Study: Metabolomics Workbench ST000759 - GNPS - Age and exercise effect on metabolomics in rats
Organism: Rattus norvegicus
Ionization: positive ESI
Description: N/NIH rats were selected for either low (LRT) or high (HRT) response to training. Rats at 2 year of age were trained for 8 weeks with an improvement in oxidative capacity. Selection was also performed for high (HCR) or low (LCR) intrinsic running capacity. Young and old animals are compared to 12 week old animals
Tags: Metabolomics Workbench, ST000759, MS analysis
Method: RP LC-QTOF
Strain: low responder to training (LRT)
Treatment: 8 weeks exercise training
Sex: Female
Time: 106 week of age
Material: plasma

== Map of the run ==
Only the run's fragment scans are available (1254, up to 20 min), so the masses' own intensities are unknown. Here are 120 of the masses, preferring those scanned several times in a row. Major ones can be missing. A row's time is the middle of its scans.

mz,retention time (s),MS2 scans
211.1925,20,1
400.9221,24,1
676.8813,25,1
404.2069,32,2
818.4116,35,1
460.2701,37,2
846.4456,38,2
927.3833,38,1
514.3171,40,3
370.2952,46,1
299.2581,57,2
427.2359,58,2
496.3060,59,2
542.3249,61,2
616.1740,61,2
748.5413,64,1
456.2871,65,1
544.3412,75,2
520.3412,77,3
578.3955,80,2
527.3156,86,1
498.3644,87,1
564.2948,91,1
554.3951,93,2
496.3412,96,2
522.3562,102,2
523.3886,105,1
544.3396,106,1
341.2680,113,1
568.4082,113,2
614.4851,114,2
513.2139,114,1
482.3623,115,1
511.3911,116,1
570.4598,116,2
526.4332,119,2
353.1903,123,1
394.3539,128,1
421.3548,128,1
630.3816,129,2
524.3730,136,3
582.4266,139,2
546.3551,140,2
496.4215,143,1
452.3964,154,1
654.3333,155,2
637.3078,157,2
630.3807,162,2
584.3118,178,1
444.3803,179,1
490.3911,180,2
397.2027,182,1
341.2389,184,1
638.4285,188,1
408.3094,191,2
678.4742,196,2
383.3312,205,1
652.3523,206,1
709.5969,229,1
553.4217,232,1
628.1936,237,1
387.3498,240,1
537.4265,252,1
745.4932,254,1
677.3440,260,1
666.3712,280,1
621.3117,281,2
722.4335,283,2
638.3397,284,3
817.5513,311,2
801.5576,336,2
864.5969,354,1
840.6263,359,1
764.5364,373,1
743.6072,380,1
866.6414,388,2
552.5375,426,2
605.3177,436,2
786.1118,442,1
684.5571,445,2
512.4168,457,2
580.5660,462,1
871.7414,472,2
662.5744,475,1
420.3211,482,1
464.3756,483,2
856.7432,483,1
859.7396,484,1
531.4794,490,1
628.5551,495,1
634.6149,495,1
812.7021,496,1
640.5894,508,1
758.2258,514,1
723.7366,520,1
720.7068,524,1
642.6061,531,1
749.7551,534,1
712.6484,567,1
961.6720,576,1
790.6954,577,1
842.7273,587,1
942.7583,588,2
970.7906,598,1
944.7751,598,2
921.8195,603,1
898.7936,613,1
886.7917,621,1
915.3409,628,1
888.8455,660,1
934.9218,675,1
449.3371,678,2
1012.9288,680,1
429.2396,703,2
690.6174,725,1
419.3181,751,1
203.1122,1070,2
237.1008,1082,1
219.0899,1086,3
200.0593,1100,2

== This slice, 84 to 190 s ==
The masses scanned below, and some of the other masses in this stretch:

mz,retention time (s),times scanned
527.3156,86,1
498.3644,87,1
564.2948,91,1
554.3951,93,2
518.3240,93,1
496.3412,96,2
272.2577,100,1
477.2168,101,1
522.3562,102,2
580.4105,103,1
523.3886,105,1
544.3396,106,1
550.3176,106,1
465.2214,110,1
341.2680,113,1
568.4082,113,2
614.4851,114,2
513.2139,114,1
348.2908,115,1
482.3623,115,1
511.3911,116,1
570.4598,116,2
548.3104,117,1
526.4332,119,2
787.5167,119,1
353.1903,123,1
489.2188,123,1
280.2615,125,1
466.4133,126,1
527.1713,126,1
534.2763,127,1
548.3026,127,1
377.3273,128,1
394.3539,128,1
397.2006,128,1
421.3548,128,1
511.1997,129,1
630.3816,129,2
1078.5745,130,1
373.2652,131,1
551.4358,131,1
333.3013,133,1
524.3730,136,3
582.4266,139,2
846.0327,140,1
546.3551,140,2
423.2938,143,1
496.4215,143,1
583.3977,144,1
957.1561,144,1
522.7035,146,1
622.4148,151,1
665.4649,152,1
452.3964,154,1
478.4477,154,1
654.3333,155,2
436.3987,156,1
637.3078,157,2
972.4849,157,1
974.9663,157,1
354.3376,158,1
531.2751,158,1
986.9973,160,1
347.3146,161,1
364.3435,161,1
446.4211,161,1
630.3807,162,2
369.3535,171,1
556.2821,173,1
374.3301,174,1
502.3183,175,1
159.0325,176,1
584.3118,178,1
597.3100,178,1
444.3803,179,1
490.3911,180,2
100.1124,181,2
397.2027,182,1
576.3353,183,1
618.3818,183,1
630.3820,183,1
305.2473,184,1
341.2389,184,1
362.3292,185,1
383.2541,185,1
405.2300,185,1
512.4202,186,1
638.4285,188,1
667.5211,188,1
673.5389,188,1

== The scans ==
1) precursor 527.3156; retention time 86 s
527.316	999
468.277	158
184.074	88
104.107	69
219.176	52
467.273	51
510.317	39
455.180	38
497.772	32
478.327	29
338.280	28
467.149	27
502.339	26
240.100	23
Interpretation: Small ions: 104.107 C5H14NO+. Possible markers: 104.107 (choline). Candidate ion formulas, none certain: C27H47N2O6S+ 0.11.

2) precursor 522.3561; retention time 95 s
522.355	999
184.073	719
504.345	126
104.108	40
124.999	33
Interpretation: lysophosphatidylcholine; LPC 18:1; C26H52NO7P; [M+H]+.
Peak formulas, by exact mass:
  522.355 = precursor
  504.345 = C26H51NO6P+ loss of H2O
  184.073 = C5H15NO4P+
  124.999 = C2H6O4P+
  104.108 = C5H14NO+

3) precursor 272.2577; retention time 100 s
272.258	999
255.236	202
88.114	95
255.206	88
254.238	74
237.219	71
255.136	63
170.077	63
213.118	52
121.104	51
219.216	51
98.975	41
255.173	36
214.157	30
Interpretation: Precursor loses H2O + NH3 to 237.219. Small ions: 88.114 C5H14N+.

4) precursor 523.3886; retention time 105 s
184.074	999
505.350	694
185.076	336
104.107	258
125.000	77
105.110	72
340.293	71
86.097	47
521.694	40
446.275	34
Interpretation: Tentatively the lipid LPC O-18:2 (C26H52NO6P, [M+NH4]+).
Peak formulas, by exact mass:
  184.074 = C5H15NO4P+
  104.107 = C5H14NO+
  86.097 = C5H12N+

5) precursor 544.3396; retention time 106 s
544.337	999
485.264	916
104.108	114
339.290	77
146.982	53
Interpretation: Appears at about the same time as scan 2, and together they fit one molecule, C26H52NO7P, as [M+H]+ there and [M+Na]+ here. Tentatively the lipid LPC 18:1 (C26H52NO7P, [M+Na]+). Another ion of the same compound would help confirm this.
Peak formulas, by exact mass:
  544.337 = precursor
  485.264 = C23H43NaO7P+ loss of C3H9N
  146.982 = C2H5NaO4P+
  104.108 = C5H14NO+

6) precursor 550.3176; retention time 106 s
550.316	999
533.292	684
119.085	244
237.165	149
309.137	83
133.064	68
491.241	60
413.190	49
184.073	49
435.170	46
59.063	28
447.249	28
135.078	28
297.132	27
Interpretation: Precursor loses NH3 to 533.292.

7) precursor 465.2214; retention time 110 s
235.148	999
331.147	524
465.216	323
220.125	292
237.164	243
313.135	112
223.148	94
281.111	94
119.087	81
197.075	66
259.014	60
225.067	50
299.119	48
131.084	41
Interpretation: Candidate ion formulas, none certain: C28H34O4P+ 0.65. Assuming C28H34O4P+: fragment formulas: 259.014 C13H8O4P+, 237.164 C18H21+, 225.067 C11H14O3P+, 119.087 C9H11+.

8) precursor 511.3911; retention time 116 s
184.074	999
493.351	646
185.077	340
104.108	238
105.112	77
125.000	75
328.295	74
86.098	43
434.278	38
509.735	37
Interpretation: Ion C25H56N2O6P+, likely [M+NH4]+ of C25H52NO6P; structure open. Likely class: Glycerophospholipids.
Peak formulas, by exact mass:
  184.074 = C5H15NO4P+
  125.000 = C2H6O4P+
  104.108 = C5H14NO+

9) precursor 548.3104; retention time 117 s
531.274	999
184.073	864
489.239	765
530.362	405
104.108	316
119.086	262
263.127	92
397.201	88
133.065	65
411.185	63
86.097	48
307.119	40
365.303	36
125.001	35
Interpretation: Precursor loses C3H9N to 489.239. Small ions: 119.086 C9H11+, 104.108 C5H14NO+. Possible markers: 104.108 (choline).

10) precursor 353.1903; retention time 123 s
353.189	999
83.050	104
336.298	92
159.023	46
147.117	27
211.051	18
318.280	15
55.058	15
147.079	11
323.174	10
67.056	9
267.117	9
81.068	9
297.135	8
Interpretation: Small ions: 67.056 C5H7+.

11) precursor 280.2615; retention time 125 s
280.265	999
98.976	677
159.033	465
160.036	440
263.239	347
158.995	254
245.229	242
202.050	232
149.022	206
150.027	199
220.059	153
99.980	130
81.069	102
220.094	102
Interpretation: Tentative composition C18H34NO+. Much of the strong signal is not assigned to this ion.

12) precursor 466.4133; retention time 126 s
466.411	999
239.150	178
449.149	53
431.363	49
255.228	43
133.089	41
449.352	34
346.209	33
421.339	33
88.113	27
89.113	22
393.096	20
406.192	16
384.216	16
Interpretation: Tentative composition C25H56NO6+. The call may need more than this one scan.

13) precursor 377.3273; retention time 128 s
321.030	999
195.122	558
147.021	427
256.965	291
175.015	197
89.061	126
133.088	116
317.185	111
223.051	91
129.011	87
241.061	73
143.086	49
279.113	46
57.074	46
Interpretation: Tentative composition C21H45O5+.

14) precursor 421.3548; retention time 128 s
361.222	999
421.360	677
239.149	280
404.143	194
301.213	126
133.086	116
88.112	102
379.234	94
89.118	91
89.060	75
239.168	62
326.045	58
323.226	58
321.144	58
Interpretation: Ion formula C23H49O6+; adduct and structure open. A better scan would help confirm this.

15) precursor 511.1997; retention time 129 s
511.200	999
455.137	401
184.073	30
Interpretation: Ion C23H38NaO7P2+, likely [M+Na]+ of C23H38O7P2; structure open. Another ion of the same compound would help confirm this.
Peak formulas, by exact mass:
  511.200 = precursor
  455.137 = C19H30NaO7P2+ loss of C4H8

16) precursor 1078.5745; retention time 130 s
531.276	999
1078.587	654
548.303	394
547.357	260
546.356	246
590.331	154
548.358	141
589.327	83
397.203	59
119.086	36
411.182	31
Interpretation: Tentative composition C66H80NO12+. Another ion of the same compound would help confirm this. Much of the strong signal is not assigned to this ion.

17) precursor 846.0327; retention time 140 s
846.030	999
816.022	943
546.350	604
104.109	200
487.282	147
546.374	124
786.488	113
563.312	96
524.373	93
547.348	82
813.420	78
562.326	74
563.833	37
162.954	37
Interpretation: Precursor loses CH2O to 816.022. Small ions: 104.109 C5H14NO+. Possible markers: 104.109 (choline).

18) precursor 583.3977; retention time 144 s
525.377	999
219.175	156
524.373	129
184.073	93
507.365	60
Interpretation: Candidate ion formulas, none certain: C31H55N2O8+ 0.08.

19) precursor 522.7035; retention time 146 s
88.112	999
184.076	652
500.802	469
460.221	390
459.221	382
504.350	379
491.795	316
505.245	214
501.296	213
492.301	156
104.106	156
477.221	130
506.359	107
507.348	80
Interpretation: Small ions: 104.106 C5H14NO+, 88.112 C5H14N+. Possible markers: 104.106 (choline).

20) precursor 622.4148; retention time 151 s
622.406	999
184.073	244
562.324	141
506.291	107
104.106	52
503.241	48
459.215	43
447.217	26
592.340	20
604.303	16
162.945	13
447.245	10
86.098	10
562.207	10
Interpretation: Tentative composition C31H61NO9P+.
Peak formulas, by exact mass:
  622.406 = precursor
  506.291 = C24H45NO8P+
  184.073 = C5H15NO4P+
  104.106 = C5H14NO+

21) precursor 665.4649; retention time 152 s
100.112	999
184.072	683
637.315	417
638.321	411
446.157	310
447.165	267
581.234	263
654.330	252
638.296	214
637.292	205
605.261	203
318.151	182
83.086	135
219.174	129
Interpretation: Small ions: 100.112 C6H14N+, 83.086 C6H11+.

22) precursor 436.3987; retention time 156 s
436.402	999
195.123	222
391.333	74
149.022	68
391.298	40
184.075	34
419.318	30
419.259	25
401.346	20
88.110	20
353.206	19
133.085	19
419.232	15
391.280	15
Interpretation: Tentative composition C24H54NO5+. A better scan would help confirm this.

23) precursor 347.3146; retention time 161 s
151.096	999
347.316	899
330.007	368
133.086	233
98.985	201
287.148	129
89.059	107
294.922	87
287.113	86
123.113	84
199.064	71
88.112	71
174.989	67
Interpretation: [M+H]+ of C20H42O4; a weak lead is 2-[2-(2-tetradecoxyethoxy)ethoxy]ethanol, CCCCCCCCCCCCCCOCCOCCOCCO or something close to it. Likely class: Organooxygen compounds. A better scan would help confirm this.
Peak formulas, by exact mass:
  347.316 = precursor
  151.096 = C6H15O4+

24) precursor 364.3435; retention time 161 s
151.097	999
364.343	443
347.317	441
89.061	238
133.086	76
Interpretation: Appears at about the same time as scan 23, and the two masses fit one molecule, C20H42O4, as [M+H]+ there and [M+NH4]+ here. [M+NH4]+ of C20H42O4; probably 2-[2-(2-tetradecoxyethoxy)ethoxy]ethanol, CCCCCCCCCCCCCCOCCOCCOCCO or a near isomer. Likely class: Organooxygen compounds.
Peak formulas, by exact mass:
  364.343 = precursor
  347.317 = C20H43O4+ loss of NH3
  151.097 = C6H15O4+

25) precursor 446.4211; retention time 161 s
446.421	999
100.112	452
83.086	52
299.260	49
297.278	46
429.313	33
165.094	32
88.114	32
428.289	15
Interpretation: Small ions: 100.112 C6H14N+, 88.114 C5H14N+, 83.086 C6H11+. Candidate ion formulas, none certain: C26H56NO4+ 0.46.

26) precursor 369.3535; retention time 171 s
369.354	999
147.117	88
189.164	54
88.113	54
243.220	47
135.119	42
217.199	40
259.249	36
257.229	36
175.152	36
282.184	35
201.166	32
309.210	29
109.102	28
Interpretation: Ion formula C27H45+; adduct and structure open.

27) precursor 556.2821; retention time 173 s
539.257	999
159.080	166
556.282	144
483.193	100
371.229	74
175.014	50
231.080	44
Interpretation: Precursor loses NH3 to 539.257. Candidate ion formulas, none certain: C31H37F3N3O3+ 0.13; C31H39N3NaO5+ 0.09.

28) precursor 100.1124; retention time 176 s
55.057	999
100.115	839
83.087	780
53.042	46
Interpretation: Precursor loses NH3 to 83.087. Small ions: 83.087 C6H11+.

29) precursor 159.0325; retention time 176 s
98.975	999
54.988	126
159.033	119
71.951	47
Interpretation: Reads as inorganic or metal-containing ion.

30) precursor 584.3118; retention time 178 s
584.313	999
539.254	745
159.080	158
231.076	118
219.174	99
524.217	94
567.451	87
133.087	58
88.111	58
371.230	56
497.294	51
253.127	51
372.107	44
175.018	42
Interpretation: Precursor loses C2H7N to 539.254. Small ions: 88.111 C5H14N+.

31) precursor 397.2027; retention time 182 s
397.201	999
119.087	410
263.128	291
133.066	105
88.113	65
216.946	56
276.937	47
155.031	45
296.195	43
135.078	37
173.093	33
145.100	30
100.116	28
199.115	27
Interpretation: Ion formula C24H29O5+; adduct and structure open. A better scan would help confirm this.
Peak formulas, by exact mass:
  397.201 = precursor
  263.128 = C15H19O4+
  145.100 = C11H13+
  133.066 = C9H9O+
  119.087 = C9H11+

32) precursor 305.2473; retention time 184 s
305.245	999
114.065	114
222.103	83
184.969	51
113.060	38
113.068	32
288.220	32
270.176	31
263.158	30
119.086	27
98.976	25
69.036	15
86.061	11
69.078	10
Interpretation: Ion formula C18H34NaO2+; adduct and structure open. Another ion of the same compound would help confirm this.

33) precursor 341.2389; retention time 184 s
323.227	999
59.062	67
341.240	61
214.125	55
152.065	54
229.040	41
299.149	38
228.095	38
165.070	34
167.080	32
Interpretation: Likely calcium adduct ion: CaC18H37O3+.

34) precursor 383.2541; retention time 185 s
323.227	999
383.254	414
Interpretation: Tentative composition C20H40KO4+. Another ion of the same compound would help confirm this. Much of the strong signal is not assigned to this ion.

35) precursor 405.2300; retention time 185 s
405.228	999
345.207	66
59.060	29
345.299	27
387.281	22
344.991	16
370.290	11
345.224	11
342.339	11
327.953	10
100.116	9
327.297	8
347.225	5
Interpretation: Precursor loses C2H4O2 to 345.207. Small ions: 59.060 C2H7N2+.

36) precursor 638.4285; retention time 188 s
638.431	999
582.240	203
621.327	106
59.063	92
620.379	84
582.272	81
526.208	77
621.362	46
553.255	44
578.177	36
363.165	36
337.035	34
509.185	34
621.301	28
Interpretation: Tentative composition C30H65KNO10+. Another ion of the same compound would help confirm this.

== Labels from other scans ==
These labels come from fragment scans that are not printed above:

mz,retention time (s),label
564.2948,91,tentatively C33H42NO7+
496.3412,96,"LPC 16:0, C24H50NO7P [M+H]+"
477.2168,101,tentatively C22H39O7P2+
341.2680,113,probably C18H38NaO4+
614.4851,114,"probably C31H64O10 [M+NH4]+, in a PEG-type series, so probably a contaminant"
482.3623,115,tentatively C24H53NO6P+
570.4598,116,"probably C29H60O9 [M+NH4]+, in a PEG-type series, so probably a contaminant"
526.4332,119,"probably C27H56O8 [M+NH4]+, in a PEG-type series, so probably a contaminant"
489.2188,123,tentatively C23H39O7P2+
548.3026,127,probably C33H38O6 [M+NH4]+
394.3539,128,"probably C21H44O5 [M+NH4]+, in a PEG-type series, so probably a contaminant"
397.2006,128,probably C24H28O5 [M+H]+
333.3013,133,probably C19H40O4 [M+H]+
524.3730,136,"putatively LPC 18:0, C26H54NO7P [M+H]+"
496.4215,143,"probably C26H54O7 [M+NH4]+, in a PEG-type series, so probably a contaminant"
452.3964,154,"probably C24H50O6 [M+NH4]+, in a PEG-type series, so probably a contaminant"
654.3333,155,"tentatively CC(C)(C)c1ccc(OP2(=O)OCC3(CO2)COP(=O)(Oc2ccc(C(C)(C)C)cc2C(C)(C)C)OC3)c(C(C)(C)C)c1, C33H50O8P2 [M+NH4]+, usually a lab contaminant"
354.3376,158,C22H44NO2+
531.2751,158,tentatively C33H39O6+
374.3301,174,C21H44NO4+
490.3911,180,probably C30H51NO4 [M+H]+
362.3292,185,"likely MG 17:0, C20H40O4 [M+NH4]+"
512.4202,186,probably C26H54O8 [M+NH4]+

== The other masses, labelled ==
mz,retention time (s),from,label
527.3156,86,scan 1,not assigned
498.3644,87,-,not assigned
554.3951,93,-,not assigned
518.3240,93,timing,probably [M+Na]+ of the molecule that gives 496.3412 (LPC 16:0)
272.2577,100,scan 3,not assigned
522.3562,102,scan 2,"LPC 18:1, C26H52NO7P [M+H]+"
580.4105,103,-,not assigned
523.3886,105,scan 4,"tentatively LPC O-18:2, C26H52NO6P [M+NH4]+"
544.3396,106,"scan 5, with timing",probably [M+Na]+ of the molecule that gives 522.3562 (LPC 18:1)
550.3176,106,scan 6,not assigned
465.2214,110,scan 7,not assigned
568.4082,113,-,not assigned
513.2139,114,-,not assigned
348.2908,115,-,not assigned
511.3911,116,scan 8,probably C25H52NO6P [M+NH4]+
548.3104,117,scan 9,not assigned
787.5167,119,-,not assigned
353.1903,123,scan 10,not assigned
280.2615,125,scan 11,tentatively C18H34NO+ (the spectrum may be mixed)
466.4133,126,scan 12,tentatively C25H56NO6+
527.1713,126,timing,probably [M+K]+ of the molecule that gives 511.1997 (C23H38O7P2)
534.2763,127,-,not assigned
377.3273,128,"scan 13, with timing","probably [M+H]+ of the molecule that gives 394.3539 (C21H44O5), in a PEG-type series, so probably a contaminant"
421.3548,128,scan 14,probably C23H49O6+
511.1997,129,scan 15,probably C23H38O7P2 [M+Na]+
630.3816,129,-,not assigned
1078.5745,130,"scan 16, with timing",probably [2M+NH4]+ of the molecule that gives 548.3026 (C33H38O6)
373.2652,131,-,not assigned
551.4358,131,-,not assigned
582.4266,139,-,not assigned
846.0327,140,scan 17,not assigned
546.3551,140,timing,probably [M+Na]+ of the molecule that gives 524.3730 (putatively LPC 18:0)
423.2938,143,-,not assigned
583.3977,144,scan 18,not assigned
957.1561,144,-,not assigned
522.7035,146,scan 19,not assigned
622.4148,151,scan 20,tentatively C31H61NO9P+
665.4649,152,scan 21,not assigned
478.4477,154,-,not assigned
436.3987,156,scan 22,tentatively C24H54NO5+
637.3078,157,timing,"probably [M+H]+ of the molecule that gives 654.3333 (C33H50O8P2), usually a lab contaminant"
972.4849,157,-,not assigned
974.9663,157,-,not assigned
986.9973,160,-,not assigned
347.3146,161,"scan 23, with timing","probably [M+H]+ of the molecule that gives 364.3435 (likely 2-[2-(2-tetradecoxyethoxy)ethoxy]ethanol or an isomer), usually a lab contaminant"
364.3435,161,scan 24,"likely 2-[2-(2-tetradecoxyethoxy)ethoxy]ethanol or an isomer, C20H42O4 [M+NH4]+, usually a lab contaminant"
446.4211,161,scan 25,not assigned
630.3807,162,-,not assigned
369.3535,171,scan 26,probably C27H45+
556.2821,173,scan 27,not assigned
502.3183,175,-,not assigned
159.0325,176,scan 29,probably an inorganic or metal-containing ion
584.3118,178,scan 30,not assigned
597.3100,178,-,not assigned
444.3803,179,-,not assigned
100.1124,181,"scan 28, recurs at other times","not assigned (perhaps background, or a peak's tail)"
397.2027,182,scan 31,probably C24H29O5+
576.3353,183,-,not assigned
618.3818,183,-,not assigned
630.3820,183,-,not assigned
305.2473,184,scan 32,probably C18H34NaO2+
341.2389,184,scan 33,probably a calcium adduct ion
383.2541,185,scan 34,tentatively C20H40KO4+ (the spectrum may be mixed)
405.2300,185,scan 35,not assigned
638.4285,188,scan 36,tentatively C30H65KNO10+
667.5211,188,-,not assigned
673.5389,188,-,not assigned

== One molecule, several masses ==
- At 96 s, 2 masses probably come from one molecule, LPC 16:0 (C24H50NO7P): 496.3412 [M+H]+ and 518.3240 [M+Na]+.
- At 102 s, 2 masses probably come from one molecule, LPC 18:1 (C26H52NO7P): 522.3562 [M+H]+ and 544.3396 [M+Na]+.
- At 127 s, 2 masses probably come from one molecule, C33H38O6: 548.3026 [M+NH4]+ and 1078.5745 [2M+NH4]+.
- At 128 s, 2 masses probably come from one molecule, C21H44O5, in a PEG-type series, so probably a contaminant: 394.3539 [M+NH4]+ and 377.3273 [M+H]+.
- At 129 s, 2 masses probably come from one molecule, C23H38O7P2: 511.1997 [M+Na]+ and 527.1713 [M+K]+.
- At 136 s, 2 masses probably come from one molecule, putatively LPC 18:0 (C26H54NO7P): 524.3730 [M+H]+ and 546.3551 [M+Na]+.
- At 155 s, 2 masses probably come from one molecule, tentatively CC(C)(C)c1ccc(OP2(=O)OCC3(CO2)COP(=O)(Oc2ccc(C(C)(C)C)cc2C(C)(C)C)OC3)c(C(C)(C)C)c1 (C33H50O8P2), usually a lab contaminant: 654.3333 [M+NH4]+ and 637.3078 [M+H]+.
- At 161 s, 2 masses probably come from one molecule, likely 2-[2-(2-tetradecoxyethoxy)ethoxy]ethanol or an isomer (C20H42O4), usually a lab contaminant: 364.3435 [M+NH4]+ and 347.3146 [M+H]+.